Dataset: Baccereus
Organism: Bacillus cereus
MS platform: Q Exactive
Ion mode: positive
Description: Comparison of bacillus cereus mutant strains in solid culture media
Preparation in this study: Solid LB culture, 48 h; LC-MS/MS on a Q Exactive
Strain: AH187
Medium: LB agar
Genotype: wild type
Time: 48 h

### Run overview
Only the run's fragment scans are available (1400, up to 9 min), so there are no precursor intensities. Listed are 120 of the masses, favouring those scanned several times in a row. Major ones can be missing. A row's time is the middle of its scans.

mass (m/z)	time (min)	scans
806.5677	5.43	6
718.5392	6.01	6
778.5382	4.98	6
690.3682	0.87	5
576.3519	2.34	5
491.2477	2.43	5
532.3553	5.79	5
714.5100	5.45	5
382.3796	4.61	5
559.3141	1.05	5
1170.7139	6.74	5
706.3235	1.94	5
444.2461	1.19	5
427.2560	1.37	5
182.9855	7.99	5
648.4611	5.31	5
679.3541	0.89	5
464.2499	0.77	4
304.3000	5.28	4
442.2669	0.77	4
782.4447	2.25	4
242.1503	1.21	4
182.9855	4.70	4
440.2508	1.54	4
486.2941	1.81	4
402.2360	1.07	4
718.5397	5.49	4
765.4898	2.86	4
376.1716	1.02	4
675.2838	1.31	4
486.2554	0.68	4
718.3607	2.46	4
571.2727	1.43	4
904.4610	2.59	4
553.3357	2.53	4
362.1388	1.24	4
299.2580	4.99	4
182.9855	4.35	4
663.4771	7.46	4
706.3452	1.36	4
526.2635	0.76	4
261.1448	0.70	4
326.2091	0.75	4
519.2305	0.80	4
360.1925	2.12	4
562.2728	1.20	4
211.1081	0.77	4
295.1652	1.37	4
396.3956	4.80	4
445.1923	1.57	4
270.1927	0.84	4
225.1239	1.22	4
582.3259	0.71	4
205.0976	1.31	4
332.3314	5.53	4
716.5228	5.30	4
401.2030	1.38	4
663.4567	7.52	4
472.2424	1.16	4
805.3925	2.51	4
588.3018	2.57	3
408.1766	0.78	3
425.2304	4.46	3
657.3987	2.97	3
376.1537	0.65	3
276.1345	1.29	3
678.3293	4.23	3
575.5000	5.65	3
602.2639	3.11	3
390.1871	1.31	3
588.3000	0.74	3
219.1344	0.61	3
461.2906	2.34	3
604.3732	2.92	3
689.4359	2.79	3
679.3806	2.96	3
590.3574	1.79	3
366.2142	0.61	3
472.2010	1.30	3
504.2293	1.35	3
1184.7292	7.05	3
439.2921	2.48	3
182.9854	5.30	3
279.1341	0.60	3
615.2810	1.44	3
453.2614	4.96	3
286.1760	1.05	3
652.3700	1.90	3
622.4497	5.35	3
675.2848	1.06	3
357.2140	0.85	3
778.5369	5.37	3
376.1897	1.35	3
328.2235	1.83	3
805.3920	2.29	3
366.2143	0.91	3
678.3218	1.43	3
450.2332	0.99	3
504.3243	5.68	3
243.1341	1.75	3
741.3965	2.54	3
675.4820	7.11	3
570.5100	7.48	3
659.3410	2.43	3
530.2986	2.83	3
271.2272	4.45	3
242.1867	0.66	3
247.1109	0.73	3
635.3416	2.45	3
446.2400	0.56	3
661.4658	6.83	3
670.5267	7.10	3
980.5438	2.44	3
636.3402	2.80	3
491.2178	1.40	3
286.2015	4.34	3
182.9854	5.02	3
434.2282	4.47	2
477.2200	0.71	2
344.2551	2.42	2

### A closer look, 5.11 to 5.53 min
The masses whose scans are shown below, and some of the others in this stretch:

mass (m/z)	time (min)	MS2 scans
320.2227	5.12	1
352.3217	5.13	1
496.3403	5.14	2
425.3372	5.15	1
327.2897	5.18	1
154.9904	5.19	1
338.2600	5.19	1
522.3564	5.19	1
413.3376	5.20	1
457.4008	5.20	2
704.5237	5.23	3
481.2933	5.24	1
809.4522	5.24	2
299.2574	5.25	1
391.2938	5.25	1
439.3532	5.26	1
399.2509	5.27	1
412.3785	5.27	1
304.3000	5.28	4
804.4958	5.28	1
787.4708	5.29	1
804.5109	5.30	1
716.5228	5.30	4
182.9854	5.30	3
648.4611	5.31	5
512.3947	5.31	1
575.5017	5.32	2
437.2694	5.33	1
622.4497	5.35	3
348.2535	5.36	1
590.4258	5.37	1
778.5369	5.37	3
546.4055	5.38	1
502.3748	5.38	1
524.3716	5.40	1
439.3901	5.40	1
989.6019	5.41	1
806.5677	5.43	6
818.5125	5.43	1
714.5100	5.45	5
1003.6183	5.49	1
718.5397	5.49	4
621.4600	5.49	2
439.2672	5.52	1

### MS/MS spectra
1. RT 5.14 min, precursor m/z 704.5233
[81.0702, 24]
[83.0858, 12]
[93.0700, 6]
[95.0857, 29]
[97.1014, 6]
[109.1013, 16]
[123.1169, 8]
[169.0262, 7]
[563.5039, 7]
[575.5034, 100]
Ion formula C38H75NO8P+; adduct and structure open. (p = 1.00). Likely class: Glycerophospholipids.
Peaks: 81.0702: C6H9+ | 83.0858: C6H11+ | 93.0700: C7H9+ | 95.0857: C7H11+ | 97.1014: C7H13+ | 109.1013: C8H13+ | 123.1169: C9H15+ | 169.0262: C4H10O5P+ | 563.5039: C36H67O4+ | 575.5034: C37H67O4+

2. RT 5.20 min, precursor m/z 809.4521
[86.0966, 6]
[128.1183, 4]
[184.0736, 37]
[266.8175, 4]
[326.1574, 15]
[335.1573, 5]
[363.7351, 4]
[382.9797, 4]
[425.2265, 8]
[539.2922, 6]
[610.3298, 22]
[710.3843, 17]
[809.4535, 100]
Low-mass fragments fit 128.1183 C6H14N3+, 86.0966 C5H12N+. No formula scored well. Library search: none.

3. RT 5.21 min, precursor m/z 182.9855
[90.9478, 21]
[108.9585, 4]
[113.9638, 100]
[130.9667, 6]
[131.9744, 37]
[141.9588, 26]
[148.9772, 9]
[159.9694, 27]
Reads as inorganic or metal-containing ion. (p = 0.80)

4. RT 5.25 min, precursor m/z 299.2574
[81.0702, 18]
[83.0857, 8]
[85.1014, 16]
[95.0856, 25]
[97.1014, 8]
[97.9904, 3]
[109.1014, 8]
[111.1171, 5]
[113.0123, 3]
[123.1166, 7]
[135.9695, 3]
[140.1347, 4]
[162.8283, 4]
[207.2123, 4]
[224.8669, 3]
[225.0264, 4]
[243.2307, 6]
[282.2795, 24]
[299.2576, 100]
Tentatively the lipid MG 15:0 (C18H36O4, [M+H-H2O]+). (p = 0.60).
Peaks: 81.0702: C6H9+ | 83.0857: C6H11+ | 85.1014: C6H13+ | 95.0856: C7H11+ | 97.1014: C7H13+ | 109.1014: C8H13+ | 111.1171: C8H15+ | 123.1166: C9H15+ | 299.2576: precursor

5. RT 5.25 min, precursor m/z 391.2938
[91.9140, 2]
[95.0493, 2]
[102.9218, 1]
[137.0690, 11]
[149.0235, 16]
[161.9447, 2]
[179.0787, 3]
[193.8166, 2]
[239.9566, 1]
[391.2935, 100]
Ion formula C21H40N2NaO3+; adduct and structure open.

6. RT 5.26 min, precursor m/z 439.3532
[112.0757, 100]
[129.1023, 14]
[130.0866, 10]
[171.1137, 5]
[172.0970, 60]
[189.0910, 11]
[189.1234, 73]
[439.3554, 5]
Ion C25H47N2O4+, likely [M+H]+ of C25H46N2O4; structure open. (p = 0.85).
Peaks: 112.0757: C6H10NO+ | 129.1023: C6H13N2O+ | 130.0866: C6H12NO2+ | 171.1137: C8H15N2O2+ | 172.0970: C8H14NO3+ | 189.0910: C12H13O2+ | 189.1234: C8H17N2O3+ | 439.3554: precursor

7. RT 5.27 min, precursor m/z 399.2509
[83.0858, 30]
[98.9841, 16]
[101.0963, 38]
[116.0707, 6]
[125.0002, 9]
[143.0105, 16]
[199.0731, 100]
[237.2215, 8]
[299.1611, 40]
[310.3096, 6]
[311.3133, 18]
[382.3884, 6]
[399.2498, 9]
[M+H]+ of C18H39O7P. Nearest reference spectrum Tri(butoxyethyl)phosphate, CCCCOCCOP(=O)(OCCOCCCC)OCCOCCCC; the fit is partial, so an isomer is as likely. Class: Organic acids and derivatives > Organic phosphoric acids and derivatives.
Peaks: 83.0858: C6H11+ | 98.9841: H4O4P+ | 101.0963: C6H13O+ | 125.0002: C2H6O4P+ | 143.0105: C2H8O5P+ | 199.0731: C6H16O5P+ | 299.1611: C12H28O6P+ | 399.2498: precursor

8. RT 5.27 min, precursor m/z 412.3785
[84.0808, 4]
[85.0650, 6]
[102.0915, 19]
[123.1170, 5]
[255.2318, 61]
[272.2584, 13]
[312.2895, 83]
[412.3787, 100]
Ion C25H50NO3+, likely [M+H]+ of C25H49NO3; structure open. (p = 0.90). Likely class: Fatty Acyls.
Structure candidates for C25H49NO3 [M+H]+, most likely first: CCCCCCCCCCCCCC(=O)OCCN1C(C)(C)CC(O)CC1(C)C (in silico): 0.18 | none of these: 0.82
Peaks: 84.0808: C5H10N+ | 85.0650: C5H9O+ | 102.0915: C5H12NO+ | 123.1170: C9H15+ | 255.2318: C16H31O2+ | 272.2584: C16H34NO2+ | 312.2895: C19H38NO2+ | 412.3787: precursor

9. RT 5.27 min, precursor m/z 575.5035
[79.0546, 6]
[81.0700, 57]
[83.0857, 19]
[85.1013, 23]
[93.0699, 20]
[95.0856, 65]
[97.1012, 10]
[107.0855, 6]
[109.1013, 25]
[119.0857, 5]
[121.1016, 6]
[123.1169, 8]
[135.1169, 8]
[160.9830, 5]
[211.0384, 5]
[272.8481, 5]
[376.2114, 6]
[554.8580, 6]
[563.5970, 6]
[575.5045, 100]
Tentative composition C37H67O4+. This spectrum alone may not be enough to confirm it. (p = 0.74).
Peaks: 79.0546: C6H7+ | 81.0700: C6H9+ | 83.0857: C6H11+ | 85.1013: C6H13+ | 93.0699: C7H9+ | 95.0856: C7H11+ | 97.1012: C7H13+ | 107.0855: C8H11+ | 109.1013: C8H13+ | 119.0857: C9H11+ | 121.1016: C9H13+ | 123.1169: C9H15+ | 135.1169: C10H15+ | 575.5045: precursor

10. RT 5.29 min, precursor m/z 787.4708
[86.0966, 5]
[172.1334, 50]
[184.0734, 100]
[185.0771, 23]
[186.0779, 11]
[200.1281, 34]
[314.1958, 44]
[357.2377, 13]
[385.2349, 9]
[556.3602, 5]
Low-mass fragments fit 172.1334 C9H18NO2+, 86.0966 C5H12N+. No formula scored well. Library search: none.

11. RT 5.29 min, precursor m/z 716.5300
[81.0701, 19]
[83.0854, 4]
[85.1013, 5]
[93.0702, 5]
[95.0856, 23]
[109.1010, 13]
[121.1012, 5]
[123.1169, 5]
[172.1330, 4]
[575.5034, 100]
Low-mass fragments fit 109.1010 C8H13+, 95.0856 C7H11+, 81.0701 C6H9+. Ranked ion formulas (unconfirmed): C39H74NO10+ 0.32. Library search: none.

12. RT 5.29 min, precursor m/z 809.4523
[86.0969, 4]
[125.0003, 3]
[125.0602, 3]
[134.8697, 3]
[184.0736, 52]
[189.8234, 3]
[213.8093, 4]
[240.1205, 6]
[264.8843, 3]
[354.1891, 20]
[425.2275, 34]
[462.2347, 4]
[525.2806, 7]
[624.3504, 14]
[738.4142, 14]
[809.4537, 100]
Low-mass fragments fit 125.0602 C7H9O2+, 86.0969 C5H12N+. No formula scored well. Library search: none.

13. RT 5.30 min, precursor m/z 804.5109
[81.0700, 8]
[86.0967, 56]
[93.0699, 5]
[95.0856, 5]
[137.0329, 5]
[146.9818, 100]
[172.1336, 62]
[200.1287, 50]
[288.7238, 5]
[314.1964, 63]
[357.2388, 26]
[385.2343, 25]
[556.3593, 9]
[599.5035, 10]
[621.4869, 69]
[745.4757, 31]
Low-mass fragments fit 172.1336 C9H18NO2+, 93.0699 C7H9+, 86.0967 C5H12N+, 81.0700 C6H9+. No formula scored well. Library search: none.

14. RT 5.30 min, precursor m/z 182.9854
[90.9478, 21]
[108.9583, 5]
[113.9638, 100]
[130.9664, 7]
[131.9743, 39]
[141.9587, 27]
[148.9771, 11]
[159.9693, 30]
Likely iron adduct ion: FeC5H7N2O2+. (p = 0.91)

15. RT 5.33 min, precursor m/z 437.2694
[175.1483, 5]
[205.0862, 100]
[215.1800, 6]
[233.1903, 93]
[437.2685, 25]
Ion formula C28H37O4+; adduct and structure open. (p = 0.91).
Peaks: 175.1483: C13H19+ | 205.0862: C12H13O3+ | 215.1800: C16H23+ | 233.1903: C16H25O+ | 437.2685: precursor

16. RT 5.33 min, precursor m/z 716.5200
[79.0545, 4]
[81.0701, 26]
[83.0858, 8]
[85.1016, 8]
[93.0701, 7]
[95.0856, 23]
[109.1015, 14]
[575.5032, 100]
PE 34:2, C39H74NO8P, [M+H]+; phosphatidylethanolamine by its class-specific fragments.
Peaks: 79.0545: C6H7+ | 81.0701: C6H9+ | 83.0858: C6H11+ | 85.1016: C6H13+ | 93.0701: C7H9+ | 95.0856: C7H11+ | 109.1015: C8H13+ | 575.5032: C37H67O4+

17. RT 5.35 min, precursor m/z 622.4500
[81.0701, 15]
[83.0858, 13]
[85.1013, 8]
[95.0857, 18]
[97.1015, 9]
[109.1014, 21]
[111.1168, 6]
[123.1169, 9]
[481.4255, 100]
Tentative composition C30H65NNaO10+. This ion alone may not settle the call.

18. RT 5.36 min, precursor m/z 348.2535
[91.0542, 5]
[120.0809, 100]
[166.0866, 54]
Ion formula C21H34NO3+; adduct and structure open. (p = 0.98).
Peaks: 91.0542: C7H7+ | 120.0809: C8H10N+ | 166.0866: C9H12NO2+

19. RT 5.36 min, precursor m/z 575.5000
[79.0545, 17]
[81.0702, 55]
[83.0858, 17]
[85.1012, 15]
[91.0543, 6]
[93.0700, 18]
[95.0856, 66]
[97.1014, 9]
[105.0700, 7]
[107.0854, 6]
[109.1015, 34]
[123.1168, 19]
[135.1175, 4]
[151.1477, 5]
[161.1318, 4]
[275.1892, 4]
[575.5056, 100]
Ranked ion formulas (unconfirmed): C32H67N2O6+ 0.54. Under C32H67N2O6+: assigned ions: 161.1318 C12H17+, 151.1477 C11H19+, 135.1175 C10H15+, 123.1168 C9H15+, 109.1015 C8H13+, 107.0854 C8H11+, 105.0700 C8H9+, 97.1014 C7H13+, 95.0856 C7H11+, 93.0700 C7H9+, 91.0543 C7H7+, 85.1012 C6H13+, 83.0858 C6H11+, 81.0702 C6H9+, 79.0545 C6H7+. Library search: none.

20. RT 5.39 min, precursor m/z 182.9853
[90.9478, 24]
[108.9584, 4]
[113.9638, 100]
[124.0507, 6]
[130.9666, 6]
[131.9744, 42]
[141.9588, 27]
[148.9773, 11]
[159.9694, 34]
Reads as inorganic or metal-containing ion. (p = 0.80)

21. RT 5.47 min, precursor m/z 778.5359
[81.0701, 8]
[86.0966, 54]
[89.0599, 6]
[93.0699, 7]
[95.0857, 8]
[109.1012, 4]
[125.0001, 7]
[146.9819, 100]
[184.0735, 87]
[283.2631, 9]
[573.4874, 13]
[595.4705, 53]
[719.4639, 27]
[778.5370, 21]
Ion C42H78NNaO8P+, likely [M+Na]+ of C42H78NO8P; structure open. (p = 0.97).
Peaks: 81.0701: C6H9+ | 86.0966: C5H12N+ | 93.0699: C7H9+ | 95.0857: C7H11+ | 109.1012: C8H13+ | 146.9819: C2H5NaO4P+ | 283.2631: C18H35O2+ | 719.4639: C39H69NaO8P+ (C3H9N lost) | 778.5370: precursor

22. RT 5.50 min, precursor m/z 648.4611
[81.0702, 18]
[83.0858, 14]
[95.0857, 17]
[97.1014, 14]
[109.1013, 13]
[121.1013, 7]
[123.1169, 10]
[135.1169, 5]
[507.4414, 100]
PE 29:1, C34H66NO8P, [M+H]+; phosphatidylethanolamine by its class-specific fragments.
Peaks: 81.0702: C6H9+ | 83.0858: C6H11+ | 95.0857: C7H11+ | 97.1014: C7H13+ | 109.1013: C8H13+ | 121.1013: C9H13+ | 123.1169: C9H15+ | 135.1169: C10H15+ | 507.4414: C32H59O4+

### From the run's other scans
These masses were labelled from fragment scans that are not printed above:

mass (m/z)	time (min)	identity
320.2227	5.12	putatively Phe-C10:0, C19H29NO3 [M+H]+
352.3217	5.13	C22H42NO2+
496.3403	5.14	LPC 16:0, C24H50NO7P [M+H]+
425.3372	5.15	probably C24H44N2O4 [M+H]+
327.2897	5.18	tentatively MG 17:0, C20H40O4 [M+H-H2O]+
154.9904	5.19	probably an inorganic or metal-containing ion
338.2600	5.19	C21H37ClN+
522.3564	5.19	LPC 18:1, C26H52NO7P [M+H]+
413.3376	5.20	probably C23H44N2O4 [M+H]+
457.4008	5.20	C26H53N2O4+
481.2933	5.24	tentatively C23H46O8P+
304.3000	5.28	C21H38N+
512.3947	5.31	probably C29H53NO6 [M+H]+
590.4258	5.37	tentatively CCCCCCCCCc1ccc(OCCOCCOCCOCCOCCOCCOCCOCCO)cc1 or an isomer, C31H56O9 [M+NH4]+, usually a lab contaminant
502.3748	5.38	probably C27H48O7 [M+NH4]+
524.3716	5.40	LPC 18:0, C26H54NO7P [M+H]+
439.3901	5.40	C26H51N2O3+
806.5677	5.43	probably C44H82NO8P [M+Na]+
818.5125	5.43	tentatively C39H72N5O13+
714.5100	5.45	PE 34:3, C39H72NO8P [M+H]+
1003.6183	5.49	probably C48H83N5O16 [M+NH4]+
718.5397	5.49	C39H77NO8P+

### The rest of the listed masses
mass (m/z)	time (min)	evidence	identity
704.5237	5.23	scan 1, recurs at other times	C38H75NO8P+ (perhaps background, or a peak's tail)
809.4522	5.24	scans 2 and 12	unlabelled
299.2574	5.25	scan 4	tentatively MG 15:0, C18H36O4 [M+H-H2O]+
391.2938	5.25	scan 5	probably C21H40N2NaO3+
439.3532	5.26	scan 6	probably C25H46N2O4 [M+H]+
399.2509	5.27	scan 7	tentatively Tri(butoxyethyl)phosphate or an isomer, C18H39O7P [M+H]+, usually a lab contaminant
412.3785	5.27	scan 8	probably C25H49NO3 [M+H]+
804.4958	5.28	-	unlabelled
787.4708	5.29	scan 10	unlabelled
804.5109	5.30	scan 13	unlabelled
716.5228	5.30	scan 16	PE 34:2, C39H74NO8P [M+H]+
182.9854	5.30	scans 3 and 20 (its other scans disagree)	probably an inorganic or metal-containing ion
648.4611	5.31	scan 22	PE 29:1, C34H66NO8P [M+H]+
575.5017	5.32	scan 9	tentatively C37H67O4+
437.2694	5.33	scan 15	C28H37O4+
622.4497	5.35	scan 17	tentatively C30H65NNaO10+
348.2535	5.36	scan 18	C21H34NO3+
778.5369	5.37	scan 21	probably C42H78NO8P [M+Na]+
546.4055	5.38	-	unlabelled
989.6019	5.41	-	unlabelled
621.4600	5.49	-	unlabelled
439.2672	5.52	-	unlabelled